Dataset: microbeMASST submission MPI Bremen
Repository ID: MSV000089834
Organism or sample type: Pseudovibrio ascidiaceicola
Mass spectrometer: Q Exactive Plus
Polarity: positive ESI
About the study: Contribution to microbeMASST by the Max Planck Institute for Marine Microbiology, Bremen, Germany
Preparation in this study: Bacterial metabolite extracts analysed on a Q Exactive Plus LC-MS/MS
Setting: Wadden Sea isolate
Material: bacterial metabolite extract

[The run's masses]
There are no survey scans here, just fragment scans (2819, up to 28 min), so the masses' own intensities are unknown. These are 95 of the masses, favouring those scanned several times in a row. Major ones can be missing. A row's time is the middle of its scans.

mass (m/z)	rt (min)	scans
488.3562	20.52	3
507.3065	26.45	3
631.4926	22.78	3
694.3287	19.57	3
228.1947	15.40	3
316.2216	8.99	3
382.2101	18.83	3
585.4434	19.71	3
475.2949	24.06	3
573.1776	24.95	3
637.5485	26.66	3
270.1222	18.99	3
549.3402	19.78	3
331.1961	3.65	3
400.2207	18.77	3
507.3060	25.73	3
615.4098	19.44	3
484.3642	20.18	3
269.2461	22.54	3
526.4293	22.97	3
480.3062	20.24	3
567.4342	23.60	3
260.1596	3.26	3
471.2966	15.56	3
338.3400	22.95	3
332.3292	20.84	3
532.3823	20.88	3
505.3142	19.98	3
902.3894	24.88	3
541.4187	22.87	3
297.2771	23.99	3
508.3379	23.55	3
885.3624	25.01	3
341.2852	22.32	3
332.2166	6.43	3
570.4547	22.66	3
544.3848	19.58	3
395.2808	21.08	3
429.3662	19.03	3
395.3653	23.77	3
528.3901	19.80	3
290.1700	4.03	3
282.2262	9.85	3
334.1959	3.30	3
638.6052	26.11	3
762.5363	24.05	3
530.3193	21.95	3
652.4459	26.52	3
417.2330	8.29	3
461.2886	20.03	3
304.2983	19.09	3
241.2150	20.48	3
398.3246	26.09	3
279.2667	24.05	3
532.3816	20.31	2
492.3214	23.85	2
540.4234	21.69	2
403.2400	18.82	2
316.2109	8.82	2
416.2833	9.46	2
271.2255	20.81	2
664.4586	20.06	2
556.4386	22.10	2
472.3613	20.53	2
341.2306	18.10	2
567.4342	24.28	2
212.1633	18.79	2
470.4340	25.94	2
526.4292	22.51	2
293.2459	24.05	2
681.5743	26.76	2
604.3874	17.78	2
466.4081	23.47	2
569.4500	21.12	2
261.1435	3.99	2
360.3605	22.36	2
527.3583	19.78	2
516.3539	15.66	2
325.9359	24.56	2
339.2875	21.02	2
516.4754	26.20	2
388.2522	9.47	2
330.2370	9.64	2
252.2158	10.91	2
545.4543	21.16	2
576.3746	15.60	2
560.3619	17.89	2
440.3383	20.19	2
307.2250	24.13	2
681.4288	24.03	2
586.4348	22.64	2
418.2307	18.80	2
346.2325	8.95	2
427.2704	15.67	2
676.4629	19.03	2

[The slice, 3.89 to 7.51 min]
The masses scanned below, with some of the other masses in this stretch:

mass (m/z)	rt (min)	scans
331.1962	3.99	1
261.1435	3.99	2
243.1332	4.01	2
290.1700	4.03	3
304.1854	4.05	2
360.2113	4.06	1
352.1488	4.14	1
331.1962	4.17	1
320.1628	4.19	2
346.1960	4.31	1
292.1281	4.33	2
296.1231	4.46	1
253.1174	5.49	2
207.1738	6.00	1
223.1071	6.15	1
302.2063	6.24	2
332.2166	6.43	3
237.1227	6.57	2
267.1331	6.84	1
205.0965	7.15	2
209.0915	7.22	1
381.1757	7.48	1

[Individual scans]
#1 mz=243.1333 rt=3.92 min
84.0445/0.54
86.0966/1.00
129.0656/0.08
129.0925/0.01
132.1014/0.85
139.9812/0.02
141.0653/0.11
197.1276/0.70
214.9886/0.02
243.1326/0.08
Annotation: Composition C11H19N2O4+; not identified further. Estimated probability 1.00.
Annotated peaks:
m/z 84.0445 C4H6NO+
m/z 86.0966 C5H12N+
m/z 129.0656 C5H9N2O2+
m/z 132.1014 C6H14NO2+
m/z 141.0653 C6H9N2O2+
m/z 197.1276 C10H17N2O2+ (loss of CH2O2)
m/z 243.1326 C11H19N2O4+ precursor

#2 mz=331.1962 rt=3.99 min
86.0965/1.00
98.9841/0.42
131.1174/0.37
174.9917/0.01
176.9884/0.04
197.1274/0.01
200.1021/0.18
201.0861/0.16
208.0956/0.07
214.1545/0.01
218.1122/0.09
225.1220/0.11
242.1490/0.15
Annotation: Ion C14H27N4O5+, likely [M+H]+ of C14H26N4O5; structure open. Estimated probability 0.99.
Annotated peaks:
m/z 86.0965 C5H12N+
m/z 131.1174 C6H15N2O+
m/z 200.1021 C8H14N3O3+
m/z 201.0861 C8H13N2O4+
m/z 208.0956 C11H14NO3+
m/z 218.1122 C8H16N3O4+
m/z 225.1220 C11H17N2O3+
m/z 242.1490 C11H20N3O3+ (loss of C3H7NO2)

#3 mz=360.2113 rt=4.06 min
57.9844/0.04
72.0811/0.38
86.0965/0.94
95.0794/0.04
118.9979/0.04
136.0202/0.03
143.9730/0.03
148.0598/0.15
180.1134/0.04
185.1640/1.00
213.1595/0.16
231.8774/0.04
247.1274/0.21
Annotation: Ion C16H30N3O6+, likely [M+H]+ of C16H29N3O6; structure open. Estimated probability 0.96.
Possible structures for C16H29N3O6 [M+H]+ (probability):
Ile-Val-Glu, CCC(C)C(N)C(=O)NC(C(=O)NC(CCC(=O)O)C(=O)O)C(C)C 48%
Leu-Val-Glu, CC(C)CC(N)C(=O)NC(C(=O)NC(CCC(=O)O)C(=O)O)C(C)C 6%
Val-Ile-Glu, CCC(C)C(NC(=O)C(N)C(C)C)C(=O)NC(CCC(=O)O)C(=O)O 4%
not listed 42%
Annotated peaks:
m/z 72.0811 C4H10N+
m/z 86.0965 C5H12N+
m/z 148.0598 C5H10NO4+
m/z 185.1640 C10H21N2O+
m/z 213.1595 C11H21N2O2+
m/z 247.1274 C10H19N2O5+

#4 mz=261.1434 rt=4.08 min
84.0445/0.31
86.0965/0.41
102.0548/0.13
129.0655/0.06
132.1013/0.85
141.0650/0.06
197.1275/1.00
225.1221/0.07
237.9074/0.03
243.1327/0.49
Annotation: Tentatively Glu-Leu, CC(C)CC(NC(=O)C(N)CCC(=O)O)C(=O)O or a related isomer (C11H20N2O5, [M+H]+). Estimated probability 0.52.
Possible structures for C11H20N2O5 [M+H]+ (probability):
Glu-Leu, CC(C)CC(NC(=O)C(N)CCC(=O)O)C(=O)O 46%
glutamylisoleucine, CCC(C)C(NC(=O)C(N)CCC(=O)O)C(=O)O 4%
not listed 50%
Annotated peaks:
m/z 84.0445 C4H6NO+
m/z 86.0965 C5H12N+
m/z 102.0548 C4H8NO2+
m/z 129.0655 C5H9N2O2+
m/z 132.1013 C6H14NO2+
m/z 141.0650 C6H9N2O2+
m/z 197.1275 C10H17N2O2+ (loss of CH2O2 + H2O)
m/z 225.1221 C11H17N2O3+ (loss of 2 H2O)
m/z 243.1327 C11H19N2O4+ (loss of H2O)

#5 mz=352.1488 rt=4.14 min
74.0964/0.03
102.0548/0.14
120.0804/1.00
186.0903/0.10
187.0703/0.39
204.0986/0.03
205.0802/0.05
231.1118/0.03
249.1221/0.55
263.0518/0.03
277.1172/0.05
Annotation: [M+H]+ of C16H21N3O6; probably Phe-Glu-Gly, NC(Cc1ccccc1)C(=O)NC(CCC(=O)O)C(=O)NCC(=O)O or a near isomer. Estimated probability 0.74.
Annotated peaks:
m/z 102.0548 C4H8NO2+
m/z 120.0804 C8H10N+
m/z 186.0903 C12H12NO+
m/z 187.0703 C7H11N2O4+
m/z 249.1221 C13H17N2O3+
m/z 277.1172 C14H17N2O4+ (loss of C2H5NO2)

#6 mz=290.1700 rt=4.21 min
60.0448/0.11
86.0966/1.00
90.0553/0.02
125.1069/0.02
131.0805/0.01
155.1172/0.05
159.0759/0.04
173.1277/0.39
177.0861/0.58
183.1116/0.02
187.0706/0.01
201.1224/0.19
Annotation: Ion C12H24N3O5+, likely [M+H]+ of C12H23N3O5; structure open. Estimated probability 0.99.
Possible structures for C12H23N3O5 [M+H]+ (probability):
Ile-Ser-Ala, CCC(C)C(N)C(=O)NC(CO)C(=O)NC(C)C(=O)O 46%
Leu-Ser-Ala, CC(C)CC(N)C(=O)NC(CO)C(=O)NC(C)C(=O)O 9%
not listed 45%
Annotated peaks:
m/z 60.0448 C2H6NO+
m/z 86.0966 C5H12N+
m/z 155.1172 C8H15N2O+
m/z 173.1277 C8H17N2O2+
m/z 177.0861 C6H13N2O4+
m/z 201.1224 C9H17N2O3+ (loss of C3H7NO2)

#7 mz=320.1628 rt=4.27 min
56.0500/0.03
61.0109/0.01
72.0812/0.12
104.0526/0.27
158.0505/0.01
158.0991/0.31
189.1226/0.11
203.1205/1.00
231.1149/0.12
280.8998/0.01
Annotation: Ion C13H26N3O4S+, likely [M+H]+ of C13H25N3O4S; structure open. Estimated probability 1.00.
Possible structures for C13H25N3O4S [M+H]+ (probability):
Met-Val-Ala, CSCCC(N)C(=O)NC(C(=O)NC(C)C(=O)O)C(C)C 43%
not listed 57%
Annotated peaks:
m/z 72.0812 C4H10N+
m/z 104.0526 C4H10NS+
m/z 158.0991 C8H16NS+
m/z 189.1226 C8H17N2O3+
m/z 203.1205 C9H19N2OS+
m/z 231.1149 C10H19N2O2S+ (loss of C3H7NO2)

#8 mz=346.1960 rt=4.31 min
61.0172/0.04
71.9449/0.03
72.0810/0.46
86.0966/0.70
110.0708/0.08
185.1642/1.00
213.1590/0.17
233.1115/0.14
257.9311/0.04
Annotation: Tentatively Leu-Asp-Val, CC(C)CC(N)C(=O)NC(CC(=O)O)C(=O)NC(C(=O)O)C(C)C or a related isomer (C15H27N3O6, [M+H]+). Estimated probability 0.51.
Annotated peaks:
m/z 72.0810 C4H10N+
m/z 86.0966 C5H12N+
m/z 110.0708 C5H8N3+
m/z 185.1642 C10H21N2O+
m/z 213.1590 C11H21N2O2+

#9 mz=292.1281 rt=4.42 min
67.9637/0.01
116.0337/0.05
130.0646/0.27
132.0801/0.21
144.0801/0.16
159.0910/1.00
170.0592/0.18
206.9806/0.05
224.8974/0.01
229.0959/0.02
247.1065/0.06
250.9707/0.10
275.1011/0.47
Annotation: [M+H]+ of C14H17N3O4; probably Trp-Ser, NC(Cc1c[nH]c2ccccc12)C(=O)NC(CO)C(=O)O or a near isomer. Estimated probability 0.73.
Annotated peaks:
m/z 116.0337 C4H6NO3+
m/z 130.0646 C9H8N+
m/z 132.0801 C9H10N+
m/z 144.0801 C10H10N+
m/z 159.0910 C10H11N2+
m/z 170.0592 C11H8NO+
m/z 247.1065 C13H15N2O3+ (loss of CH3NO)
m/z 275.1011 C14H15N2O4+ (loss of NH3)

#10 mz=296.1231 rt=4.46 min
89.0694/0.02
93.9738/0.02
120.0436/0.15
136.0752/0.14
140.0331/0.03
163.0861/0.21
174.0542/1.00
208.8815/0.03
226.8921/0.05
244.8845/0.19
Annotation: Tentative formulas, best first: C13H18N3O5+ 0.68. If right, neutral C13H17N3O5, [M+H]+. Under C13H18N3O5+: assigned product ions: 174.0542 C10H8NO2+, 163.0861 C9H11N2O+, 136.0752 C8H10NO+, 120.0436 C7H6NO+.

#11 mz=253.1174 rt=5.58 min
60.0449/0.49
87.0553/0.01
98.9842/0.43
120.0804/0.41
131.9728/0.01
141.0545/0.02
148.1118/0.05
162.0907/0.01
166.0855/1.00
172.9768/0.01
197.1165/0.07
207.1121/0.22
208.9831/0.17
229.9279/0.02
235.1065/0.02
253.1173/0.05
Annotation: Ser-phe, NC(CO)C(=O)NC(Cc1ccccc1)C(=O)O or a close isomer (C12H16N2O4, [M+H]+). Estimated probability 0.90. Likely class: Carboxylic acids and derivatives.
Annotated peaks:
m/z 60.0449 C2H6NO+
m/z 120.0804 C8H10N+
m/z 148.1118 C10H14N+
m/z 166.0855 C9H12NO2+ (loss of C3H5NO2)
m/z 197.1165 C11H17O3+ (loss of CN2O)
m/z 207.1121 C11H15N2O2+ (loss of CH2O2)
m/z 253.1173 C12H17N2O4+ precursor

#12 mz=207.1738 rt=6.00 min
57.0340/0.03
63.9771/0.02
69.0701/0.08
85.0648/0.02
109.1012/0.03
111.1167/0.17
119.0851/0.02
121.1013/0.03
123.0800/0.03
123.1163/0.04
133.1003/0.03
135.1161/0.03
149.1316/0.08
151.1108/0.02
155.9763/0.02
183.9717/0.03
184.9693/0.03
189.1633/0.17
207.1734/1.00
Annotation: Composition C14H23O+; not identified further. Estimated probability 1.00.
Annotated peaks:
m/z 57.0340 C3H5O+
m/z 69.0701 C5H9+
m/z 85.0648 C5H9O+
m/z 109.1012 C8H13+ (loss of C6H10O)
m/z 111.1167 C8H15+ (loss of C6H8O)
m/z 119.0851 C9H11+ (loss of C5H12O)
m/z 121.1013 C9H13+ (loss of C5H10O)
m/z 123.0800 C8H11O+ (loss of C6H12)
m/z 123.1163 C9H15+ (loss of C5H8O)
m/z 133.1003 C10H13+ (loss of C4H10O)
m/z 135.1161 C10H15+ (loss of C4H8O)
m/z 149.1316 C11H17+ (loss of C3H6O)
m/z 151.1108 C10H15O+ (loss of C4H8)
m/z 189.1633 C14H21+ (loss of H2O)
m/z 207.1734 C14H23O+ precursor

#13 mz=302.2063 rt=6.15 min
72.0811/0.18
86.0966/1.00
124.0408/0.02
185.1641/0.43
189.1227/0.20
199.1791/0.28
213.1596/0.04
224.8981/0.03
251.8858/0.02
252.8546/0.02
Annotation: Tentatively Ile-Val-Ala, CCC(C)C(N)C(=O)NC(C(=O)NC(C)C(=O)O)C(C)C or a related isomer (C14H27N3O4, [M+H]+). Estimated probability 0.50.
Possible structures for C14H27N3O4 [M+H]+ (probability):
Ile-Val-Ala, CCC(C)C(N)C(=O)NC(C(=O)NC(C)C(=O)O)C(C)C 24%
Val-Ile-Ala, CCC(C)C(NC(=O)C(N)C(C)C)C(=O)NC(C)C(=O)O 4%
Leu-Val-Ala, CC(C)CC(N)C(=O)NC(C(=O)NC(C)C(=O)O)C(C)C 3%
not listed 69%
Annotated peaks:
m/z 72.0811 C4H10N+
m/z 86.0966 C5H12N+
m/z 185.1641 C10H21N2O+
m/z 189.1227 C8H17N2O3+
m/z 199.1791 C11H23N2O+
m/z 213.1596 C11H21N2O2+ (loss of C3H7NO2)

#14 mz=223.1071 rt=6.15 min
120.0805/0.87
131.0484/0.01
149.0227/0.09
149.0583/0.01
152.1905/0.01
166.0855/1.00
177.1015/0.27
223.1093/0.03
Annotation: [M+H]+, C11H14N2O3, NCC(=O)NC(Cc1ccccc1)C(=O)O, Glycyl-L-phenylalanine [level 2].
Annotated peaks:
m/z 120.0805 C8H10N+ phenylalanine immonium
m/z 131.0484 C9H7O+ (loss of C2H8N2O2)
m/z 166.0855 C9H12NO2+ (*NC(Cc1ccccc1)C(=O)O)
m/z 177.1015 C10H13N2O+ (loss of CH2O2)
m/z 223.1093 C11H15N2O3+ precursor

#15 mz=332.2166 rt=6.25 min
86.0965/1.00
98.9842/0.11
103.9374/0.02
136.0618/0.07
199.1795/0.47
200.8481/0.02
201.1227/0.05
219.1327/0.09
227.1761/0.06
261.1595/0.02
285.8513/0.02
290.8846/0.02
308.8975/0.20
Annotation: Ion C15H30N3O5+, likely [M+H]+ of C15H29N3O5; structure open. Estimated probability 0.96.
Annotated peaks:
m/z 86.0965 C5H12N+
m/z 199.1795 C11H23N2O+
m/z 201.1227 C9H17N2O3+
m/z 219.1327 C9H19N2O4+

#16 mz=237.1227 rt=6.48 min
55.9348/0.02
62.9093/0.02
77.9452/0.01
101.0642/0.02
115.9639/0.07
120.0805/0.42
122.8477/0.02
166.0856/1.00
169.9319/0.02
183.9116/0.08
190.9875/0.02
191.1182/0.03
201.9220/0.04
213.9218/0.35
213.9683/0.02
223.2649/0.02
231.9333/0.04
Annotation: Ion C12H17N2O3+, likely [M+H]+ of C12H16N2O3; structure open. Estimated probability 0.96.
Possible structures for C12H16N2O3 [M+H]+ (probability):
Ala-phe, CC(N)C(=O)NC(Cc1ccccc1)C(=O)O 33%
beta-Ala-Phe, NCCC(=O)NC(Cc1ccccc1)C(=O)O 4%
not listed 63%
Annotated peaks:
m/z 120.0805 C8H10N+
m/z 166.0856 C9H12NO2+ (loss of C3H5NO)

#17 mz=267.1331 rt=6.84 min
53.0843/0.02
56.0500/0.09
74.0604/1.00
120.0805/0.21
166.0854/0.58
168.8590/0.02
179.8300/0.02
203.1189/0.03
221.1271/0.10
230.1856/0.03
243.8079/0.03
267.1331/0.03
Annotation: Level 2: H-Thr-Phe-OH | C13H18N2O4 | [M+H]+ | CC(O)C(N)C(=O)NC(Cc1ccccc1)C(=O)O.
Annotated peaks:
m/z 56.0500 C3H6N+
m/z 74.0604 C3H8NO+
m/z 120.0805 C8H10N+ phenylalanine immonium
m/z 166.0854 C9H12NO2+ (*NC(Cc1ccccc1)C(=O)O)
m/z 221.1271 C12H17N2O2+ (loss of CH2O2)
m/z 267.1331 C13H19N2O4+ precursor

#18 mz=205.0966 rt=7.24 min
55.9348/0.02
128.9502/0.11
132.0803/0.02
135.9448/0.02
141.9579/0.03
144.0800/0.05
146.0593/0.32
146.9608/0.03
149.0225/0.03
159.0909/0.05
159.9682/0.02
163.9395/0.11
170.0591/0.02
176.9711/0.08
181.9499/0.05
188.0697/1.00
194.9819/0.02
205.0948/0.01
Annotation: Level 2: Tryptophan | C11H12N2O2 | [M+H]+ | NC(Cc1c[nH]c2ccccc12)C(=O)O Ambiguous: O=C(O)CNCc1c[nH]c2ccccc12 fits too.
Annotated peaks:
m/z 132.0803 C9H10N+ (loss of C2H3NO2)
m/z 144.0800 C10H10N+ (loss of CH3NO2)
m/z 146.0593 C9H8NO+ (loss of C2H5NO)
m/z 159.0909 C10H11N2+ (loss of CH2O2)
m/z 170.0591 C11H8NO+ (loss of H2O + NH3)
m/z 188.0697 C11H10NO2+ (loss of NH3)
m/z 205.0948 C11H13N2O2+ precursor

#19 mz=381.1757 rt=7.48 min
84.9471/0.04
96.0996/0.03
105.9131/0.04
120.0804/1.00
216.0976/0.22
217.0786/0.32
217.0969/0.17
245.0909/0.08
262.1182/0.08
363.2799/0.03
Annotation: Ion formula probably C17H25N4O6+. Estimated probability 0.51.
Annotated peaks:
m/z 120.0804 C8H10N+
m/z 216.0976 C8H14N3O4+
m/z 217.0969 C12H13N2O2+
m/z 245.0909 C13H13N2O3+
m/z 262.1182 C13H16N3O3+

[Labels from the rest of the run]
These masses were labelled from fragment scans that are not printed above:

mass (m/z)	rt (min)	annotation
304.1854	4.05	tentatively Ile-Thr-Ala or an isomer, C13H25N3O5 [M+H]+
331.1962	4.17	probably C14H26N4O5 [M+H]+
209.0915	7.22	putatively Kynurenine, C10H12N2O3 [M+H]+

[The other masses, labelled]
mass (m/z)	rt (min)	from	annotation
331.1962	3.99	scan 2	probably C14H26N4O5 [M+H]+
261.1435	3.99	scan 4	tentatively Glu-Leu or an isomer, C11H20N2O5 [M+H]+
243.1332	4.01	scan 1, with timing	probably [M+H-H2O]+ of the molecule that gives 261.1435 (tentatively Glu-Leu or an isomer)
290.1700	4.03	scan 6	probably C12H23N3O5 [M+H]+
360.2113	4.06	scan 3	probably C16H29N3O6 [M+H]+
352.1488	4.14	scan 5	likely Phe-Glu-Gly or an isomer, C16H21N3O6 [M+H]+
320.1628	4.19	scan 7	probably C13H25N3O4S [M+H]+
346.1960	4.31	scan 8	tentatively Leu-Asp-Val or an isomer, C15H27N3O6 [M+H]+
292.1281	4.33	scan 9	likely Trp-Ser or an isomer, C14H17N3O4 [M+H]+
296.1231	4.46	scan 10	unassigned
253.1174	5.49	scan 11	Ser-phe or an isomer, C12H16N2O4 [M+H]+
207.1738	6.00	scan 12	C14H23O+
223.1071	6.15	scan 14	putatively Glycyl-L-phenylalanine, C11H14N2O3 [M+H]+
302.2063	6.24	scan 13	tentatively Ile-Val-Ala or an isomer, C14H27N3O4 [M+H]+
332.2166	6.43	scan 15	probably C15H29N3O5 [M+H]+
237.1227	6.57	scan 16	probably C12H16N2O3 [M+H]+
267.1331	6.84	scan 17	putatively H-Thr-Phe-OH, C13H18N2O4 [M+H]+
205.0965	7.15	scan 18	putatively Tryptophan or an isomer, C11H12N2O2 [M+H]+
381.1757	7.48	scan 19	tentatively C17H25N4O6+

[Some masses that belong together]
- At 3.99 min, 2 masses probably come from one molecule, tentatively Glu-Leu or an isomer (C11H20N2O5): 261.1435 [M+H]+ and 243.1332 [M+H-H2O]+.